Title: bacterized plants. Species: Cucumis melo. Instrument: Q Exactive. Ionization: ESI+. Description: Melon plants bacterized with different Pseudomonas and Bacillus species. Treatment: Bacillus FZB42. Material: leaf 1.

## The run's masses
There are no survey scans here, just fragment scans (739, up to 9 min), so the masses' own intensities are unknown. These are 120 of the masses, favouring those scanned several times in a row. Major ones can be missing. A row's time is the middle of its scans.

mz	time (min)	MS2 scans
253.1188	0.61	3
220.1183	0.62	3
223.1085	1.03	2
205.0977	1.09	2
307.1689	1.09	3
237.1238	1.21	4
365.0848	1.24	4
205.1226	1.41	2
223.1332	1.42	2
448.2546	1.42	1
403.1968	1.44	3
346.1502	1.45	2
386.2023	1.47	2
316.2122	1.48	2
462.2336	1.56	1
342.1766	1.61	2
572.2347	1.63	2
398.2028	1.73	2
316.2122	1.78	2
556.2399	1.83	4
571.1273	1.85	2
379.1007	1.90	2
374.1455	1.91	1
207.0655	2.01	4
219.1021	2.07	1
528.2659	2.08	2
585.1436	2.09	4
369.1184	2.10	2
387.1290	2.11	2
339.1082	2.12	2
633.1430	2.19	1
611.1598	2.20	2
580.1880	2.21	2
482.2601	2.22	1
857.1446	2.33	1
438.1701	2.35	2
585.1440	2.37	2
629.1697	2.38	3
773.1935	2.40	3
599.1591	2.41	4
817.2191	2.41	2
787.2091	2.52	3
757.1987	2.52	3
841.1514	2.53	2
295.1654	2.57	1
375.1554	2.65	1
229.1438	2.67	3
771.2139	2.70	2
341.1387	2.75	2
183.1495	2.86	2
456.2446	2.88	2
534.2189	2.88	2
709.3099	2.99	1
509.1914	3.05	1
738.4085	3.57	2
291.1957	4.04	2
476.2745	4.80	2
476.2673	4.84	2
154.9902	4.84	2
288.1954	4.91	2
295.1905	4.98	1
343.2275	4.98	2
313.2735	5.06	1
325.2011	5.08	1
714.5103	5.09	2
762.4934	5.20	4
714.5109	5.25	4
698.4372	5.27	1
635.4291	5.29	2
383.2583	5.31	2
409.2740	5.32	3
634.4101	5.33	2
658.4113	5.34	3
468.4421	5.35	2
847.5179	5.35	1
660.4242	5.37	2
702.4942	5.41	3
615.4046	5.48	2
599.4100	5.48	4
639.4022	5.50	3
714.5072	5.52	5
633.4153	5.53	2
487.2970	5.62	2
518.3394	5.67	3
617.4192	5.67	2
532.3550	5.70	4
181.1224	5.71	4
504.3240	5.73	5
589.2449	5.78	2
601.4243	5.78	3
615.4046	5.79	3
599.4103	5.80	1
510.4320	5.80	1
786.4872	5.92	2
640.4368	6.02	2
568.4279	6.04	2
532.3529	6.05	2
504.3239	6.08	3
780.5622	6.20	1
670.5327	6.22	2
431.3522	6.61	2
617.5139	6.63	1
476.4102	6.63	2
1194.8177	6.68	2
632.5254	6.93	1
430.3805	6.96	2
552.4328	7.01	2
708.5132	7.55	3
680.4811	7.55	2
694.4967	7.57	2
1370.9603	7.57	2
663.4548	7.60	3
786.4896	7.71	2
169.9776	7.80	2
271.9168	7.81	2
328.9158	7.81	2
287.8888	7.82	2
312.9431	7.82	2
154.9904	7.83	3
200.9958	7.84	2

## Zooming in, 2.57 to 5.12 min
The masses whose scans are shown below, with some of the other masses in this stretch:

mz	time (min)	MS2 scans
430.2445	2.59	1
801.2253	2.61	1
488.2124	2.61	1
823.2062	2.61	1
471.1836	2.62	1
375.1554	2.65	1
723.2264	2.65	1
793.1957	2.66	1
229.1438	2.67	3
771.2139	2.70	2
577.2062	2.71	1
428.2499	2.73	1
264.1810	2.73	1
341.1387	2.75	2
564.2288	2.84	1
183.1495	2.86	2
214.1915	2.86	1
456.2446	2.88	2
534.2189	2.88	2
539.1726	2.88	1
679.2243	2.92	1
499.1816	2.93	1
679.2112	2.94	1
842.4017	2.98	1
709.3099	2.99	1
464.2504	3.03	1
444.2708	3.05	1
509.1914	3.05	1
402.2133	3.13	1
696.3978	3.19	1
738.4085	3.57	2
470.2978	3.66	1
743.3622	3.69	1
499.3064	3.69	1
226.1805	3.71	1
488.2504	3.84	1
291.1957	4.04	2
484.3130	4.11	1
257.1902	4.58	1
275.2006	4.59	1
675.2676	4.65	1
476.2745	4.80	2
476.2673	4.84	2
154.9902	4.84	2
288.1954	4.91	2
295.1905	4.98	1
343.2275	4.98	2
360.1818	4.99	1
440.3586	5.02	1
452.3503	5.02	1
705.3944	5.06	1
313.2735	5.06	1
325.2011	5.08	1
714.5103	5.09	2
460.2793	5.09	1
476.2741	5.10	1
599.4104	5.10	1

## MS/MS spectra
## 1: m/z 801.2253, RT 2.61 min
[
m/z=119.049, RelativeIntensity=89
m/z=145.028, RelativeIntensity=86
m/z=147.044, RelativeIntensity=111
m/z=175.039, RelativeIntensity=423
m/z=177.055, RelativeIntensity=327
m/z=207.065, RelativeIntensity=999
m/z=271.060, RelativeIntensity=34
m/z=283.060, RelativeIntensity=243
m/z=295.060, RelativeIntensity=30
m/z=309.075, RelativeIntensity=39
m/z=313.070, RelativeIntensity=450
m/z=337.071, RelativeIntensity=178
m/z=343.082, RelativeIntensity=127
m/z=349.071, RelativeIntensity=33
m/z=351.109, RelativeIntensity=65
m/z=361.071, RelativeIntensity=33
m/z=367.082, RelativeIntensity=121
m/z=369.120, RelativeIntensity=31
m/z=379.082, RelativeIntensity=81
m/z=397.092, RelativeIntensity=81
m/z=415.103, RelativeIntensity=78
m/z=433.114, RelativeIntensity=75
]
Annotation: [M+H]+ of C38H40O19; a weak lead is 6'''-O-Sinapoylsaponarin, COc1cc(C=CC(=O)OCC2OC(Oc3cc4oc(-c5ccc(O)cc5)cc(=O)c4c(O)c3C3OC(CO)C(O)C(O)C3O)C(O)C(O)C2O)cc(OC)c1O or something close to it. (p = 0.52). Class: Flavonoids.
Fragment ions: 119.049: C8H7O+; 145.028: C9H5O2+; 147.044: C9H7O2+; 175.039: C10H7O3+; 177.055: C10H9O3+; 207.065: C11H11O4+; 283.060: C16H11O5+; 313.070: C17H13O6+; 337.071: C19H13O6+; 343.082: C18H15O7+; 367.082: C20H15O7+; 379.082: C21H15O7+; 397.092: C21H17O8+; 415.103: C21H19O9+; 433.114: C21H21O10+
Chance of each structure for C38H40O19 [M+H]+: 6'''-O-Sinapoylsaponarin, COc1cc(C=CC(=O)OCC2OC(Oc3cc4oc(-c5ccc(O)cc5)cc(=O)c4c(O)c3C3OC(CO)C(O)C(O)C3O)C(O)C(O)C2O)cc(OC)c1O: 0.15; 2''-O-(6-sinapoylglucosyl)isovitexin, COc1cc(C=CC(=O)OCC2OC(OC3C(c4c(O)cc5oc(-c6ccc(O)cc6)cc(=O)c5c4O)OC(CO)C(O)C3O)C(O)C(O)C2O)cc(OC)c1O: 0.09; none of these: 0.76

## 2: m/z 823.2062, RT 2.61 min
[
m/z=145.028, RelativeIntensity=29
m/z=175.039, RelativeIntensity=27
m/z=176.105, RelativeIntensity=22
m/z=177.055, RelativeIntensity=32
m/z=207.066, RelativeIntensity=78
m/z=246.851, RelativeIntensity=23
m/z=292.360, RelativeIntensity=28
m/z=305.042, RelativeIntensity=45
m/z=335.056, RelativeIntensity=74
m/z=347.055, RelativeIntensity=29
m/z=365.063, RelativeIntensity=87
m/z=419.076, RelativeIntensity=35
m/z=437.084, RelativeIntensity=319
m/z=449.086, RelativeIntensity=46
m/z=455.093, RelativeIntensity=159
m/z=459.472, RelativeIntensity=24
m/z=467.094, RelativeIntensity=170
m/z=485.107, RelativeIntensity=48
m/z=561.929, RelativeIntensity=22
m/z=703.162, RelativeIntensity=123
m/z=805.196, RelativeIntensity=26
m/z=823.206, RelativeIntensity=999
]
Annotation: Appears at about the same time as scan 1, and the two masses fit one molecule, C38H40O19, as [M+H]+ there and [M+Na]+ here. [M+Na]+ of C38H40O19; a weak lead is 6'''-O-Sinapoylsaponarin, COc1cc(C=CC(=O)OCC2OC(Oc3cc4oc(-c5ccc(O)cc5)cc(=O)c4c(O)c3C3OC(CO)C(O)C(O)C3O)C(O)C(O)C2O)cc(OC)c1O or something close to it. (p = 0.53). Class: Flavonoids.
Fragment ions: 145.028: C9H5O2+; 175.039: C10H7O3+; 177.055: C10H9O3+; 207.066: C11H11O4+; 305.042: C16H10NaO5+; 335.056: C19H11O6+; 347.055: C20H11O6+; 365.063: C18H14NaO7+; 419.076: C23H15O8+; 437.084: C21H18NaO9+; 467.094: C22H20NaO10+; 703.162: C34H32NaO15+ (C4H8O4 lost); 805.196: C38H38NaO18+ (H2O lost); 823.206: precursor
Chance of each structure for C38H40O19 [M+Na]+: 6'''-O-Sinapoylsaponarin, COc1cc(C=CC(=O)OCC2OC(Oc3cc4oc(-c5ccc(O)cc5)cc(=O)c4c(O)c3C3OC(CO)C(O)C(O)C3O)C(O)C(O)C2O)cc(OC)c1O: 0.32; 2''-O-(6-sinapoylglucosyl)isovitexin, COc1cc(C=CC(=O)OCC2OC(OC3C(c4c(O)cc5oc(-c6ccc(O)cc6)cc(=O)c5c4O)OC(CO)C(O)C3O)C(O)C(O)C2O)cc(OC)c1O: 0.12; none of these: 0.56

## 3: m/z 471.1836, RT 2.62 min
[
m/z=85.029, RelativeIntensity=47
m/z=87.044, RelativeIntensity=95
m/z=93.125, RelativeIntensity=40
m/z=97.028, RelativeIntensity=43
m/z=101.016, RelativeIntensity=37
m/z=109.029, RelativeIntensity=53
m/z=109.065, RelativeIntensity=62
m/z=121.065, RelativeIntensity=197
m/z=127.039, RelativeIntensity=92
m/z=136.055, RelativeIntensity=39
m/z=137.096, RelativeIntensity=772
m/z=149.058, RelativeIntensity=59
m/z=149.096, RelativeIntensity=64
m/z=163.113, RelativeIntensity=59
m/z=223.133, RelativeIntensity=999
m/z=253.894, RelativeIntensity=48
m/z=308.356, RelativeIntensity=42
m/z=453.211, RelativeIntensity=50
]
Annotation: By mass alone: 149.096 C10H13O+, 137.096 C9H13O+, 127.039 C6H7O3+, 121.065 C8H9O+, 109.065 C7H9O+, 109.029 C6H5O2+, 87.044 C4H7O2+.

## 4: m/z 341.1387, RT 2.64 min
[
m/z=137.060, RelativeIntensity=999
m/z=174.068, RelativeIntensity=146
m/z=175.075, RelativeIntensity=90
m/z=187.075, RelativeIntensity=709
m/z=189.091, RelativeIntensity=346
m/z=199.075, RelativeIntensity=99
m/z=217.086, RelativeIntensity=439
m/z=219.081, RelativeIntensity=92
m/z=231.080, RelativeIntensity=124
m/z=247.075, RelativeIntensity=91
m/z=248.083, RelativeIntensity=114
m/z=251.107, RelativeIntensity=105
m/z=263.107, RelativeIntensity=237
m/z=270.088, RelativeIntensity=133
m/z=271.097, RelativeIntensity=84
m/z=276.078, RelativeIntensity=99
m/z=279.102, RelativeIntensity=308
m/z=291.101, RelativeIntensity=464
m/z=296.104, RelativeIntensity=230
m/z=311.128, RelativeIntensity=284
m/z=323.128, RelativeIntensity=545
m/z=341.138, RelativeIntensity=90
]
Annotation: The ion is C20H21O5+. (p = 1.00).
Fragment ions: 137.060: C8H9O2+; 174.068: C11H10O2+•; 175.075: C11H11O2+ (C9H10O3 lost); 187.075: C12H11O2+ (C8H10O3 lost); 189.091: C12H13O2+ (C8H8O3 lost); 199.075: C13H11O2+ (C7H10O3 lost); 217.086: C13H13O3+ (C7H8O2 lost); 219.081: C16H11O+ (C4H10O4 lost); 231.080: C17H11O+; 247.075: C17H11O2+; 248.083: C17H12O2+•; 251.107: C17H15O2+ (C3H6O3 lost); 263.107: C18H15O2+ (C2H6O3 lost); 270.088: C16H14O4+•; 271.097: C16H15O4+ (C4H6O lost); 279.102: C18H15O3+ (C2H6O2 lost); 291.101: C19H15O3+; 296.104: C18H16O4+•; 311.128: C19H19O4+ (CH2O lost); 323.128: C20H19O4+ (H2O lost); 341.138: precursor

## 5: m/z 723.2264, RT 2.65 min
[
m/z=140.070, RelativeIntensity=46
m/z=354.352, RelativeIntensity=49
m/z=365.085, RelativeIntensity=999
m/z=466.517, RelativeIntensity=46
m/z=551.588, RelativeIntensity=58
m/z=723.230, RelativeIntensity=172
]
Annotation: Ion C35H40NaO15+, likely [M+Na]+ of C35H40O15; structure open. Another ion of the same compound would help confirm this. (p = 0.87).
Fragment ions: 365.085: C15H18NaO9+; 723.230: precursor

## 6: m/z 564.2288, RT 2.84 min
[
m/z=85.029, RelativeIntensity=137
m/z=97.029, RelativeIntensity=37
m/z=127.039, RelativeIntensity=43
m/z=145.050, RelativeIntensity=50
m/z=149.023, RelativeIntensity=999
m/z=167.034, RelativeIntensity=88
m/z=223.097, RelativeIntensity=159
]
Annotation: Ion formula probably C24H38NO14+. Another ion of the same compound would help confirm this. (p = 0.85).
Fragment ions: 85.029: C4H5O2+; 127.039: C6H7O3+; 145.050: C6H9O4+; 149.023: C8H5O3+; 167.034: C8H7O4+; 223.097: C12H15O4+

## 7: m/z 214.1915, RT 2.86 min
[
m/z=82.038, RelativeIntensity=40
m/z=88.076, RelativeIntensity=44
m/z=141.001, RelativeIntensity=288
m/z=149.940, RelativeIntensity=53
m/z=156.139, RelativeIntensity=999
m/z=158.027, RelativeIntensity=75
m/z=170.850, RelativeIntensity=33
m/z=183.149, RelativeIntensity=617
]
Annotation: Ion formula probably C11H24N3O+. (p = 0.72).
Fragment ions: 88.076: C4H10NO+ (C7H14N2 lost); 156.139: C9H18NO+ (C2H6N2 lost); 183.149: C10H19N2O+ (CH5N lost)

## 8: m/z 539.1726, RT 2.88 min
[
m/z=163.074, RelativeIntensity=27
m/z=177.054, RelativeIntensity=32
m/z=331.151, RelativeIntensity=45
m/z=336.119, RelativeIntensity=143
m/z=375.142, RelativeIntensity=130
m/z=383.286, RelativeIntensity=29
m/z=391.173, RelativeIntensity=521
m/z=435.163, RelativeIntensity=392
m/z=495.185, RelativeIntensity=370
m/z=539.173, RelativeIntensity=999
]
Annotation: Ion C23H32NaO13+, likely [M+Na]+ of C23H32O13; structure open. A better scan would help confirm this. (p = 0.74).
Fragment ions: 177.054: C10H9O3+; 331.151: C17H24NaO5+; 336.119: C15H21NaO7+•; 375.142: C18H24NaO7+ (C5H8O6 lost); 391.173: C19H28NaO7+ (C4H4O6 lost); 435.163: C20H28NaO9+ (C3H4O4 lost); 495.185: C22H32NaO11+ (CO2 lost); 539.173: precursor

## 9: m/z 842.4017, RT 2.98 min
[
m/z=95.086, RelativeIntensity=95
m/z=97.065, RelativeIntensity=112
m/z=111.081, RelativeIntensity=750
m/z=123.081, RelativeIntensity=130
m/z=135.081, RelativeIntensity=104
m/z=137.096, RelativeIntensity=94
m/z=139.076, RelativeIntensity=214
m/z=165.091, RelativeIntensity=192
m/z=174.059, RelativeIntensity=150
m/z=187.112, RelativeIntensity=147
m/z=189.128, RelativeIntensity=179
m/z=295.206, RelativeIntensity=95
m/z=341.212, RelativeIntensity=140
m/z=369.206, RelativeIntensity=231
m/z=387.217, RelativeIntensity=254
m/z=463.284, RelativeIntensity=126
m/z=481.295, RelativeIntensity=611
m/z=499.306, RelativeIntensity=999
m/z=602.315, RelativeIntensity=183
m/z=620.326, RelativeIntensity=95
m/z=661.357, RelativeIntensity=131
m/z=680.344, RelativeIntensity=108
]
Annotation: By mass alone: 139.076 C8H11O2+, 137.096 C9H13O+, 135.081 C9H11O+, 123.081 C8H11O+, 111.081 C7H11O+, 97.065 C6H9O+, 95.086 C7H11+.

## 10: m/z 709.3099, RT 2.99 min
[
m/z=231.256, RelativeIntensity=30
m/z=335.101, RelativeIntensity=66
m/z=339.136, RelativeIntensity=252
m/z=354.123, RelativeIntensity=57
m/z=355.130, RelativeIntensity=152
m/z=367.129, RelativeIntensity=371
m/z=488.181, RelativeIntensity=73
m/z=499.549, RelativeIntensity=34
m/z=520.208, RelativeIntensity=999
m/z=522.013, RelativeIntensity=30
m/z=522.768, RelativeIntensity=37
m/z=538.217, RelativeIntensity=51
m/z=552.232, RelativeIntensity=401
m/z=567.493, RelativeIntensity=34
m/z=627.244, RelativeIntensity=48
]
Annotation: Tentative formulas, best first: C39H46N2NaO9+ 0.11.

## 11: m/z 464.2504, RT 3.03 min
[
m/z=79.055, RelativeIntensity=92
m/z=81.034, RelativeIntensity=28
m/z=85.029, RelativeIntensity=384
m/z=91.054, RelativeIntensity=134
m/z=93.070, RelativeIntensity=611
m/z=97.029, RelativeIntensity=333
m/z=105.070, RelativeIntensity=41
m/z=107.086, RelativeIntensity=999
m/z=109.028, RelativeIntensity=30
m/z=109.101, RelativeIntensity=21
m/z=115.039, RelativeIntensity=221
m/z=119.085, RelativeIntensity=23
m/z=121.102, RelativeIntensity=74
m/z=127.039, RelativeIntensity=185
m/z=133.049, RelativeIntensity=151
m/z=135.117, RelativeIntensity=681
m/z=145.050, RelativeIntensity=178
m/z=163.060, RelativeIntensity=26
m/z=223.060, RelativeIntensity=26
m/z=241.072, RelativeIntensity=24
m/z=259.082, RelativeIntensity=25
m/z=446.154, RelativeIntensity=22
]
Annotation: [M+NH4]+ of C21H34O10; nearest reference CC1(C)C2CC=C(COC3OC(COC4OCC(O)(CO)C4O)C(O)C(O)C3O)C1C2, or a close isomer. Alternative with the same formula: [(1S,5R)-6,6-Dimethylbicyclo[3.1.1]hept-2-en-2-yl]methyl 6-O-alpha-L-arabinopyranosyl-beta-D-glucopyranoside (CC1(C)C2CC=C(COC3OC(COC4OCC(O)C(O)C4O)C(O)C(O)C3O)C1C2).
Fragment ions: 79.055: C6H7+; 85.029: C4H5O2+; 91.054: C7H7+; 93.070: C7H9+; 97.029: C5H5O2+; 105.070: C8H9+; 107.086: C8H11+; 109.028: C6H5O2+; 115.039: C5H7O3+; 119.085: C9H11+; 127.039: C6H7O3+; 133.049: C5H9O4+; 135.117: C10H15+; 145.050: C6H9O4+; 163.060: C6H11O5+; 259.082: C11H15O7+

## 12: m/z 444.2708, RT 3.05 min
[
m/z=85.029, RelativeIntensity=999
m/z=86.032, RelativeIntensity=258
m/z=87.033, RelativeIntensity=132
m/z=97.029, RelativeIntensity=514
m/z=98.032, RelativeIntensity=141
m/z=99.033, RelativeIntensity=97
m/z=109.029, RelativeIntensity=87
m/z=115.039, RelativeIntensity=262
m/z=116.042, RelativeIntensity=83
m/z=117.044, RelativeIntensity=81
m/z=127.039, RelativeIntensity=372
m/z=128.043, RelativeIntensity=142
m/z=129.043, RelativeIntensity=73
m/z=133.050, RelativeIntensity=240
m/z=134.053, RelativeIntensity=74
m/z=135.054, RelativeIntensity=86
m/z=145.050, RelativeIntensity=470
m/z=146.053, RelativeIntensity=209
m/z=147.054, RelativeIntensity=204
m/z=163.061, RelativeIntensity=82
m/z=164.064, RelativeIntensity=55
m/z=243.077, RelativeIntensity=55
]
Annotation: By mass alone: 145.050 C6H9O4+, 133.050 C5H9O4+, 127.039 C6H7O3+, 115.039 C5H7O3+, 109.029 C6H5O2+, 97.029 C5H5O2+, 85.029 C4H5O2+.

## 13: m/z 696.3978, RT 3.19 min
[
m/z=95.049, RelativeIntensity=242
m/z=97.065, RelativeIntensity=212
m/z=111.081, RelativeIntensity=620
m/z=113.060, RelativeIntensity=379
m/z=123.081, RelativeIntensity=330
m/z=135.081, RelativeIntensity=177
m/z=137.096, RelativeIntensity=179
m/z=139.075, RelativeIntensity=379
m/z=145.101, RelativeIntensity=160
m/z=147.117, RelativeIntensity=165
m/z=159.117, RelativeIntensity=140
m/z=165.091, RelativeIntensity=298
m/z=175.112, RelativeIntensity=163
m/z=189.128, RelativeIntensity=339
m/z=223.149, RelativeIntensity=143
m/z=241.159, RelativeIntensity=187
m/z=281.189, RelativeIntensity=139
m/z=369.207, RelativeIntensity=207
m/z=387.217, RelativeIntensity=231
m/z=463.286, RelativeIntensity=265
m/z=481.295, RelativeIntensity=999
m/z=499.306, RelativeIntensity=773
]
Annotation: [M+NH4]+ of C36H54O12. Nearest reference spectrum arvenin III, C(C)(C)(O)C=CC(=O)C(C)(O)C1C(O)CC2(C)C3CC=C4C(CC(OC5OC(CO)C(O)C(O)C5O)C(=O)C4(C)C)C3(C)C(=O)CC12C; the fit is partial, so an isomer is as likely. (Lipids and lipid-like molecules / Steroids and steroid derivatives).
Fragment ions: 95.049: C6H7O+; 97.065: C6H9O+; 111.081: C7H11O+; 113.060: C6H9O2+; 123.081: C8H11O+; 135.081: C9H11O+; 137.096: C9H13O+; 139.075: C8H11O2+; 145.101: C11H13+; 147.117: C11H15+; 159.117: C12H15+; 175.112: C12H15O+; 189.128: C13H17O+; 223.149: C17H19+; 241.159: C17H21O+; 369.207: C23H29O4+; 387.217: C23H31O5+; 499.306: C30H43O6+ (C6H15NO6 lost)

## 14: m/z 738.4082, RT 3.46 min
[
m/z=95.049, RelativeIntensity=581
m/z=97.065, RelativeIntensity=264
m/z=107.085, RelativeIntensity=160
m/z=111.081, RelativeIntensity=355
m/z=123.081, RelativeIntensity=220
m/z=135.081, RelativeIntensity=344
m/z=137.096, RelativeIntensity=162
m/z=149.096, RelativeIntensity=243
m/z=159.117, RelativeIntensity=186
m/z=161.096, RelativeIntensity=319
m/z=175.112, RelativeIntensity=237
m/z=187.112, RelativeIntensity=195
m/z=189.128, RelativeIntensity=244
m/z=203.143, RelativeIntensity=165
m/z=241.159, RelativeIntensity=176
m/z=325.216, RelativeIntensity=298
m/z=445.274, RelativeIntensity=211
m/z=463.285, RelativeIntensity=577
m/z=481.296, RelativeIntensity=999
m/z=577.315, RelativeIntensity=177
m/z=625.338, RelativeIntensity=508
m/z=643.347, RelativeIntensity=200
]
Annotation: Formula C38H56O13, ion [M+NH4]+. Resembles Cucurbitacin B 2-O-beta-D-glucoside (CC(=O)OC(C)(C)C=CC(=O)C(C)(O)C1C(O)CC2(C)C3CC=C4C(CC(OC5OC(CO)C(O)C(O)C5O)C(=O)C4(C)C)C3(C)C(=O)CC12C) but not peak for peak; possibly an isomer.
Fragment ions: 95.049: C6H7O+; 97.065: C6H9O+; 107.085: C8H11+; 111.081: C7H11O+; 123.081: C8H11O+; 135.081: C9H11O+; 137.096: C9H13O+; 149.096: C10H13O+; 159.117: C12H15+; 161.096: C11H13O+; 175.112: C12H15O+; 187.112: C13H15O+; 189.128: C13H17O+; 203.143: C14H19O+; 241.159: C17H21O+; 325.216: C22H29O2+; 481.296: C30H41O5+

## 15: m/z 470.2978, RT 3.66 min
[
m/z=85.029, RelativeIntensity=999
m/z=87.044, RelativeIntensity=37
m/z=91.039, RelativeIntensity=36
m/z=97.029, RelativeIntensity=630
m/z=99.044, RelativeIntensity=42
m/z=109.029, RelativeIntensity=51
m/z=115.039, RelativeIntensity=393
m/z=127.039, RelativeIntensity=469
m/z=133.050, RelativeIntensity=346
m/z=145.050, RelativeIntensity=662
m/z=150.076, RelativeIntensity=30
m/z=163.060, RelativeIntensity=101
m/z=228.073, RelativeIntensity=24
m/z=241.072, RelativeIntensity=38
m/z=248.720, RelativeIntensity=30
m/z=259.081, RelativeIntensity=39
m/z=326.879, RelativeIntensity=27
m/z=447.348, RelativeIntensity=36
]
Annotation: Ion C21H44NO10+, likely [M+NH4]+ of C21H40O10; structure open. (p = 0.86). Class: Fatty Acyls.
Fragment ions: 85.029: C4H5O2+; 97.029: C5H5O2+; 99.044: C5H7O2+; 109.029: C6H5O2+; 115.039: C5H7O3+; 127.039: C6H7O3+; 133.050: C5H9O4+; 145.050: C6H9O4+; 163.060: C6H11O5+

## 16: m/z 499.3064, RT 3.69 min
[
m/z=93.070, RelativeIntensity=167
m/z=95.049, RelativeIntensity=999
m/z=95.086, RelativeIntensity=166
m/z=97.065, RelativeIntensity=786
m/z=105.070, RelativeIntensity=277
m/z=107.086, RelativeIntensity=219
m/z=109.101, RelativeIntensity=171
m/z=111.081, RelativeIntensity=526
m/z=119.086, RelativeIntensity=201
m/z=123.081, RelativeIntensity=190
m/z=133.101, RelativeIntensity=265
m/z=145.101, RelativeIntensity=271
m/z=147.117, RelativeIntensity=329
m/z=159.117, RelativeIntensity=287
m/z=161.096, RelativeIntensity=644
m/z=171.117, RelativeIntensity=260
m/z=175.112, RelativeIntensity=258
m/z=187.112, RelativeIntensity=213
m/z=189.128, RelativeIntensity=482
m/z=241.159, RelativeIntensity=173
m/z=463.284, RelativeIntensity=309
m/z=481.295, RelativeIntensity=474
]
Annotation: The ion is C30H43O6+. (p = 1.00). Class: Steroids and steroid derivatives.
Fragment ions: 93.070: C7H9+; 95.049: C6H7O+; 95.086: C7H11+; 97.065: C6H9O+; 105.070: C8H9+; 107.086: C8H11+; 109.101: C8H13+; 111.081: C7H11O+; 119.086: C9H11+; 123.081: C8H11O+; 133.101: C10H13+; 145.101: C11H13+; 147.117: C11H15+; 159.117: C12H15+; 161.096: C11H13O+; 171.117: C13H15+; 175.112: C12H15O+; 187.112: C13H15O+; 189.128: C13H17O+; 241.159: C17H21O+; 463.284: C30H39O4+ (2 H2O lost); 481.295: C30H41O5+ (H2O lost)

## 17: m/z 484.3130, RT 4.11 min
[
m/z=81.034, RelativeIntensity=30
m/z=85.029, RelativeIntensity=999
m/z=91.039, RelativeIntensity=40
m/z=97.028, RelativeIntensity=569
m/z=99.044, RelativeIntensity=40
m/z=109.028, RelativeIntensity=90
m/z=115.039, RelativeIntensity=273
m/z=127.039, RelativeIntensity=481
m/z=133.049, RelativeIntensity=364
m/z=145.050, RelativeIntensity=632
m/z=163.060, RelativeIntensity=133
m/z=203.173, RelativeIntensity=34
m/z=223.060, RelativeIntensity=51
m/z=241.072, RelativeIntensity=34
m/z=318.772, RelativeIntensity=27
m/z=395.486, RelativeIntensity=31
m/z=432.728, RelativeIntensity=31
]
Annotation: By mass alone: 145.050 C6H9O4+, 127.039 C6H7O3+, 115.039 C5H7O3+, 109.028 C6H5O2+, 97.028 C5H5O2+, 85.029 C4H5O2+.

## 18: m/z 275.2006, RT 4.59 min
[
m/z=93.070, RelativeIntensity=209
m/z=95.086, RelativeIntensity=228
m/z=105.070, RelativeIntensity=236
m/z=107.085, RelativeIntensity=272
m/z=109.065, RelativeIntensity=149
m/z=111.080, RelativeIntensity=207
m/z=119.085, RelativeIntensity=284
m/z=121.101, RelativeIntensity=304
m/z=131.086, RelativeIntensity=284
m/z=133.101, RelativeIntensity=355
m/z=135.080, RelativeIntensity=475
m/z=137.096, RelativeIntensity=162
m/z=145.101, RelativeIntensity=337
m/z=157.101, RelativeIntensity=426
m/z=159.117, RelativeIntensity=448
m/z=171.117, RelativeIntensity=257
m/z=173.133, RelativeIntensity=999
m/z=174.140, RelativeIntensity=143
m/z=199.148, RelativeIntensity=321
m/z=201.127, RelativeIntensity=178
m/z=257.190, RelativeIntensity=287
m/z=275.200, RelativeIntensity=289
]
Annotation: The ion is C18H27O2+. (p = 1.00).
Fragment ions: 93.070: C7H9+ (C11H18O2 lost); 95.086: C7H11+ (C11H16O2 lost); 105.070: C8H9+ (C10H18O2 lost); 107.085: C8H11+ (C10H16O2 lost); 109.065: C7H9O+ (C11H18O lost); 111.080: C7H11O+ (C11H16O lost); 119.085: C9H11+ (C9H16O2 lost); 121.101: C9H13+ (C9H14O2 lost); 131.086: C10H11+ (C8H16O2 lost); 133.101: C10H13+ (C8H14O2 lost); 135.080: C9H11O+ (C9H16O lost); 137.096: C9H13O+ (C9H14O lost); 145.101: C11H13+ (C7H14O2 lost); 157.101: C12H13+ (C6H14O2 lost); 159.117: C12H15+ (C6H12O2 lost); 171.117: C13H15+ (C5H12O2 lost); 173.133: C13H17+ (C5H10O2 lost); 174.140: C13H18+•; 199.148: C15H19+ (C3H8O2 lost); 201.127: C14H17O+ (C4H10O lost); 257.190: C18H25O+ (H2O lost); 275.200: precursor

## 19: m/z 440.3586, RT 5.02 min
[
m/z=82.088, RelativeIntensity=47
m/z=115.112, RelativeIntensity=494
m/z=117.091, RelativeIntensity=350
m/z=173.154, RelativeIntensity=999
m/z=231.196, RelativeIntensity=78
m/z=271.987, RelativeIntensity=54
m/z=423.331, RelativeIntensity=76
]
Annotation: Ion C22H50NO7+, likely [M+NH4]+ of C22H46O7; structure open. (p = 0.99). Class: Organooxygen compounds.
Fragment ions: 115.112: C7H15O+; 117.091: C6H13O2+; 173.154: C10H21O2+; 231.196: C13H27O3+; 423.331: C22H47O7+ (NH3 lost)
Chance of each structure for C22H46O7 [M+NH4]+: CCCCOCC(C)OCC(C)OCC(C)OCC(C)OCC(C)OCC(C)O: 0.42; CCCCOC(C)COC(C)COC(C)COC(C)COC(C)COC(C)CO: 0.18; CC(C)COC(C)COC(C)COC(C)COC(C)COC(C)COC(C)CO: 0.09; none of these: 0.31

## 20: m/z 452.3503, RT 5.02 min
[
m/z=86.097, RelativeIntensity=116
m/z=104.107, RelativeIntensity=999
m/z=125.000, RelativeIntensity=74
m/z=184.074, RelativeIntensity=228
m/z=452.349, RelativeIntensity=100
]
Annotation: [M+H]+ of C23H50NO5P; a weak lead is 8-decoxyoctyl 2-(trimethylazaniumyl)ethyl phosphate, CCCCCCCCCCOCCCCCCCCOP(=O)([O-])OCC[N+](C)(C)C or something close to it. (p = 0.50).
Fragment ions: 86.097: C5H12N+; 104.107: C5H14NO+; 125.000: C2H6O4P+; 184.074: C5H15NO4P+; 452.349: precursor

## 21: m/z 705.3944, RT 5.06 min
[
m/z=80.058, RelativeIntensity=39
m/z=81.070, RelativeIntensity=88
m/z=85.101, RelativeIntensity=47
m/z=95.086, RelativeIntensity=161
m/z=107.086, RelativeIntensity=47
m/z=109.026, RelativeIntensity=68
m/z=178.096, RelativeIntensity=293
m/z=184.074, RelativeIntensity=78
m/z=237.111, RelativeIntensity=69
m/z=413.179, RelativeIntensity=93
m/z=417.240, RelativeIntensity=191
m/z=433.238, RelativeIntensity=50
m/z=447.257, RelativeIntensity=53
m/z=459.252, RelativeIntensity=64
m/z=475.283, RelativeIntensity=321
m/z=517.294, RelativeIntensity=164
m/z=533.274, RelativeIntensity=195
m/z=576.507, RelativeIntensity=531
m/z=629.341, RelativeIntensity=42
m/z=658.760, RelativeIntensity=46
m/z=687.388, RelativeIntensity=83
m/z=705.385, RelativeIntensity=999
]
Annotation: By mass alone: 107.086 C8H11+, 95.086 C7H11+, 85.101 C6H13+, 81.070 C6H9+.

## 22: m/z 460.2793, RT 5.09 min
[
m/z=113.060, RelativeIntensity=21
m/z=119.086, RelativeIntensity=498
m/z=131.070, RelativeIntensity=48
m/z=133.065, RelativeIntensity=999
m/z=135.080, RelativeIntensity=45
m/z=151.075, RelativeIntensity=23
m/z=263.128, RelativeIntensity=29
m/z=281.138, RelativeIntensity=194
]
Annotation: A weak lead: LPE O-16:1, C21H44NO6P, [M+Na]+. Another ion of the same compound would help confirm this. (p = 0.59).
Fragment ions: 119.086: C9H11+; 131.070: C6H11O3+; 133.065: C9H9O+; 135.080: C9H11O+

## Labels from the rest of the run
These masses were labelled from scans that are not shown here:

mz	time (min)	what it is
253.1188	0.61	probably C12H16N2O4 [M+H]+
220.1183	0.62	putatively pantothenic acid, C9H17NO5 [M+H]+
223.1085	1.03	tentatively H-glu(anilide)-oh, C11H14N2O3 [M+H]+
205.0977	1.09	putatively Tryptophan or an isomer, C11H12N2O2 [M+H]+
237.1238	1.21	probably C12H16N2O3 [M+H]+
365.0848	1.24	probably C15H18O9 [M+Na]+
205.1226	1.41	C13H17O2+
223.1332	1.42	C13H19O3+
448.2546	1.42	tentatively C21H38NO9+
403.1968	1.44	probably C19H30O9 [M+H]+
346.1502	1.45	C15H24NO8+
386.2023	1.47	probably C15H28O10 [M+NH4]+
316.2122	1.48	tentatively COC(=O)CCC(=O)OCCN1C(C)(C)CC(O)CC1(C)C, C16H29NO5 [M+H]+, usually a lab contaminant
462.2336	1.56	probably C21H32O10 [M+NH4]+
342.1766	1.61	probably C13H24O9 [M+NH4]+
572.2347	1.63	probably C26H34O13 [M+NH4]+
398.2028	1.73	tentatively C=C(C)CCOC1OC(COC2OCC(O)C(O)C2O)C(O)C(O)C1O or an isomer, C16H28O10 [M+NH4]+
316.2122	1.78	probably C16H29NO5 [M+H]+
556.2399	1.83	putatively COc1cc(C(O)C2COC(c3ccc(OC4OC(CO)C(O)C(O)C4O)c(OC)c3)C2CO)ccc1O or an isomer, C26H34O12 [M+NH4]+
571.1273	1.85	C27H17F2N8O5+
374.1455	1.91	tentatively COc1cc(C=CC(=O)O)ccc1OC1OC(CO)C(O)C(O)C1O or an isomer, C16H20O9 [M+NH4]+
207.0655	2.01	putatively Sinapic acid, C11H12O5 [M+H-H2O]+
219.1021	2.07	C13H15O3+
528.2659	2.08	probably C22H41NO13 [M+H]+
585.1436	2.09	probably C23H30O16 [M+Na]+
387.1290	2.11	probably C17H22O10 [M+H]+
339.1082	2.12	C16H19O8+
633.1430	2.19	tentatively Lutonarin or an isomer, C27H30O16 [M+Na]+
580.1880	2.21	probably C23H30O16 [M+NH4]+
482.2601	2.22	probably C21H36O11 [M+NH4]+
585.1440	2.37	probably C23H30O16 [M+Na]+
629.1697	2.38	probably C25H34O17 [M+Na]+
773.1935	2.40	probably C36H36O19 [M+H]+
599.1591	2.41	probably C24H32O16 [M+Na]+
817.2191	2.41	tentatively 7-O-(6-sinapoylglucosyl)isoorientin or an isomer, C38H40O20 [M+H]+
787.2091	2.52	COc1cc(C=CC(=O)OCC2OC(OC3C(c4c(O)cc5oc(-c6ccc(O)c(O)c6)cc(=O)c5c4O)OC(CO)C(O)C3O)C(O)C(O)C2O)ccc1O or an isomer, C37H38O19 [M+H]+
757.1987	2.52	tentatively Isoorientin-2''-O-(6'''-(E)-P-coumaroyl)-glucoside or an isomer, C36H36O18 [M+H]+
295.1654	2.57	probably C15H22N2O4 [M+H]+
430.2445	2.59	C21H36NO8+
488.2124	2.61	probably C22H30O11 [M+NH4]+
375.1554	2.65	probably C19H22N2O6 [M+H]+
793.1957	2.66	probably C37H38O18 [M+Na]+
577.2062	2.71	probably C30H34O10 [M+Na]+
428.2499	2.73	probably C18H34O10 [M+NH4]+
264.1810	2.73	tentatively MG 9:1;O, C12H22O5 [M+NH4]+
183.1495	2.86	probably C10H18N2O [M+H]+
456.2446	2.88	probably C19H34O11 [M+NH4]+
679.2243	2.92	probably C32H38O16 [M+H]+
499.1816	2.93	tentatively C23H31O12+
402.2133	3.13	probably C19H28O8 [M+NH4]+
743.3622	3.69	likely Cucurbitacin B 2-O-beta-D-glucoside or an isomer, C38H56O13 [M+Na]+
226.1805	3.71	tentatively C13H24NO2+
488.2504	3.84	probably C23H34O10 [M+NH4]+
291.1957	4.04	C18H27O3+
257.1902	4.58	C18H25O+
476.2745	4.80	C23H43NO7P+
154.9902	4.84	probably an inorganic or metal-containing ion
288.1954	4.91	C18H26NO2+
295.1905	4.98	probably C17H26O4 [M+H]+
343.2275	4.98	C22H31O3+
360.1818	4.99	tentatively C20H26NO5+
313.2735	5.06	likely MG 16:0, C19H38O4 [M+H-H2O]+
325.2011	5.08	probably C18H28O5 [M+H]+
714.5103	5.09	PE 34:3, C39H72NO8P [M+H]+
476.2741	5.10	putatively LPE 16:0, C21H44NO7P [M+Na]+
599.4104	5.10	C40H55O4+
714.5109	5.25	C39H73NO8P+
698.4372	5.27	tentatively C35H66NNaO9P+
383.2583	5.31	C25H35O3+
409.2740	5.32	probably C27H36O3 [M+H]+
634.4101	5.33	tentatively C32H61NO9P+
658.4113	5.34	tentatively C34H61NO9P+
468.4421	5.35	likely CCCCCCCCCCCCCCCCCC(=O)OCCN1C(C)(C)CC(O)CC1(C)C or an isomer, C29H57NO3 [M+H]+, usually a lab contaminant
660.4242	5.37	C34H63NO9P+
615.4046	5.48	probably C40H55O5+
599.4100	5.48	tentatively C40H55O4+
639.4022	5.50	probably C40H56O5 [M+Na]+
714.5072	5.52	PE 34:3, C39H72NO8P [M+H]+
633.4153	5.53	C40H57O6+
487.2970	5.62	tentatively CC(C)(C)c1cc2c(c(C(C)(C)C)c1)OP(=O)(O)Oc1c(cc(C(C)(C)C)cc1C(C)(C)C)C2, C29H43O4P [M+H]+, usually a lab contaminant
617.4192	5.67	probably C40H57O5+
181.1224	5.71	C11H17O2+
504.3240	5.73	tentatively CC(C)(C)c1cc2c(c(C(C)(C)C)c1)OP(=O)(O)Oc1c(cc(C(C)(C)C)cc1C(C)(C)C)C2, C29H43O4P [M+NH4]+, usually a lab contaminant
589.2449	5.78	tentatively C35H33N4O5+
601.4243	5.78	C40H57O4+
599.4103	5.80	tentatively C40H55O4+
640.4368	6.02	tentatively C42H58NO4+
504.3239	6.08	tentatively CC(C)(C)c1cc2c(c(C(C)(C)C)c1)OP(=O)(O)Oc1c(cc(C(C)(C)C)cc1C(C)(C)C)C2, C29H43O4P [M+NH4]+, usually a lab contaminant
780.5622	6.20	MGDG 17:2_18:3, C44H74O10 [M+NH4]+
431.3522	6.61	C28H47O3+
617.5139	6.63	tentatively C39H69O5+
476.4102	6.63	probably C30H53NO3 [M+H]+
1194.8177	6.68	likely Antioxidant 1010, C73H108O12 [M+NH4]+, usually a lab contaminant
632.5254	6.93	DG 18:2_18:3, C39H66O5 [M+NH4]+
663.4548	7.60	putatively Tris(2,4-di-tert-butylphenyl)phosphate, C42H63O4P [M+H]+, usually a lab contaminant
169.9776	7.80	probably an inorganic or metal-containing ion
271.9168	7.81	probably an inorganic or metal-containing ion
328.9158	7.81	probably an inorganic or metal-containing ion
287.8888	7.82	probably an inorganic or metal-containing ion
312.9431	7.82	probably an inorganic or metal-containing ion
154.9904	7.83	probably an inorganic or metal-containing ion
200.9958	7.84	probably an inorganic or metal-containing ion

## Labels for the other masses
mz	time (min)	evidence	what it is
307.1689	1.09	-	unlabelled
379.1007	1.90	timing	probably [M+Na]+ of the molecule that gives 374.1455 (tentatively COc1cc(C=CC(=O)O)ccc1OC1OC(CO)C(O)C(O)C1O or an isomer)
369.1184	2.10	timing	probably [M+H-H2O]+ of the molecule that gives 387.1290 (C17H22O10)
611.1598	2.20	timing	probably [M+H]+ of the molecule that gives 633.1430 (tentatively Lutonarin or an isomer)
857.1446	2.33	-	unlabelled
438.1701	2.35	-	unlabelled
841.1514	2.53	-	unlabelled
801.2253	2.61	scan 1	tentatively 6'''-O-Sinapoylsaponarin or an isomer, C38H40O19 [M+H]+
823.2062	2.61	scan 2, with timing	probably [M+Na]+ of the molecule that gives 801.2253 (tentatively 6'''-O-Sinapoylsaponarin or an isomer)
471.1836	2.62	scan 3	unlabelled
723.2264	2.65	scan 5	probably C35H40O15 [M+Na]+
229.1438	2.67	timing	probably [M+H-H2O]+ of the molecule that gives 264.1810 (tentatively MG 9:1;O)
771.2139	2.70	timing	probably [M+H]+ of the molecule that gives 793.1957 (C37H38O18)
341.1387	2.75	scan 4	C20H21O5+
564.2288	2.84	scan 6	tentatively C24H38NO14+
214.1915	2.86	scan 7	tentatively C11H24N3O+
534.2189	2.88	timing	probably [M+NH4]+ of the molecule that gives 539.1726 (C23H32O13)
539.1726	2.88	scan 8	probably C23H32O13 [M+Na]+
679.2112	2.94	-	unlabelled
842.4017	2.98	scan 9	unlabelled
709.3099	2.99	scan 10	unlabelled
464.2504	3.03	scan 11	tentatively CC1(C)C2CC=C(COC3OC(COC4OCC(O)(CO)C4O)C(O)C(O)C3O)C1C2 or an isomer, C21H34O10 [M+NH4]+
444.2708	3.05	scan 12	unlabelled
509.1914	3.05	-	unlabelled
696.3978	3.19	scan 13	tentatively arvenin III or an isomer, C36H54O12 [M+NH4]+
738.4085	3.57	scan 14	tentatively Cucurbitacin B 2-O-beta-D-glucoside or an isomer, C38H56O13 [M+NH4]+
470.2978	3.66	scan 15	probably C21H40O10 [M+NH4]+
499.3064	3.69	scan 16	C30H43O6+
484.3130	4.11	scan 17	unlabelled
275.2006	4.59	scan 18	C18H27O2+
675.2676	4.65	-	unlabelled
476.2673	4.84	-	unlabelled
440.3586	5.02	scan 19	probably C22H46O7 [M+NH4]+
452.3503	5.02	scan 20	tentatively 8-decoxyoctyl 2-(trimethylazaniumyl)ethyl phosphate or an isomer, C23H50NO5P [M+H]+, usually a lab contaminant
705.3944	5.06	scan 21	unlabelled
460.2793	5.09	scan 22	tentatively LPE O-16:1, C21H44NO6P [M+Na]+
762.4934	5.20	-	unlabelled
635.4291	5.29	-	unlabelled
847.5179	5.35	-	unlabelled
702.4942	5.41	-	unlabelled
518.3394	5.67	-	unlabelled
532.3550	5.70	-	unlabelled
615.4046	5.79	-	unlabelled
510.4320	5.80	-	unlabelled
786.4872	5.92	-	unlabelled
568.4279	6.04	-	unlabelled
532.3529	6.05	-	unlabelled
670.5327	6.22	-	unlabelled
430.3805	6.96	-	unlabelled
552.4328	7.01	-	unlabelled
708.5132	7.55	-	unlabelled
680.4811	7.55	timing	probably [M+NH4]+ of the molecule that gives 663.4548 (putatively Tris(2,4-di-tert-butylphenyl)phosphate), usually a lab contaminant
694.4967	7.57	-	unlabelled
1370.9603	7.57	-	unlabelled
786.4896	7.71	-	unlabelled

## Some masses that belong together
- At 1.91 min, 2 masses probably come from one molecule, tentatively COc1cc(C=CC(=O)O)ccc1OC1OC(CO)C(O)C(O)C1O or an isomer (C16H20O9): 374.1455 [M+NH4]+ and 379.1007 [M+Na]+.
- At 2.11 min, 2 masses probably come from one molecule, C17H22O10: 387.1290 [M+H]+ and 369.1184 [M+H-H2O]+.
- At 2.19 min, 2 masses probably come from one molecule, tentatively Lutonarin or an isomer (C27H30O16): 633.1430 [M+Na]+ and 611.1598 [M+H]+.
- At 2.61 min, 2 masses probably come from one molecule, tentatively 6'''-O-Sinapoylsaponarin or an isomer (C38H40O19): 801.2253 [M+H]+ and 823.2062 [M+Na]+.
- At 2.66 min, 2 masses probably come from one molecule, C37H38O18: 793.1957 [M+Na]+ and 771.2139 [M+H]+.
- At 2.73 min, 2 masses probably come from one molecule, tentatively MG 9:1;O (C12H22O5): 264.1810 [M+NH4]+ and 229.1438 [M+H-H2O]+.
- At 2.88 min, 2 masses probably come from one molecule, C23H32O13: 539.1726 [M+Na]+ and 534.2189 [M+NH4]+.
- At 7.60 min, 2 masses probably come from one molecule, putatively Tris(2,4-di-tert-butylphenyl)phosphate (C42H63O4P), usually a lab contaminant: 663.4548 [M+H]+ and 680.4811 [M+NH4]+.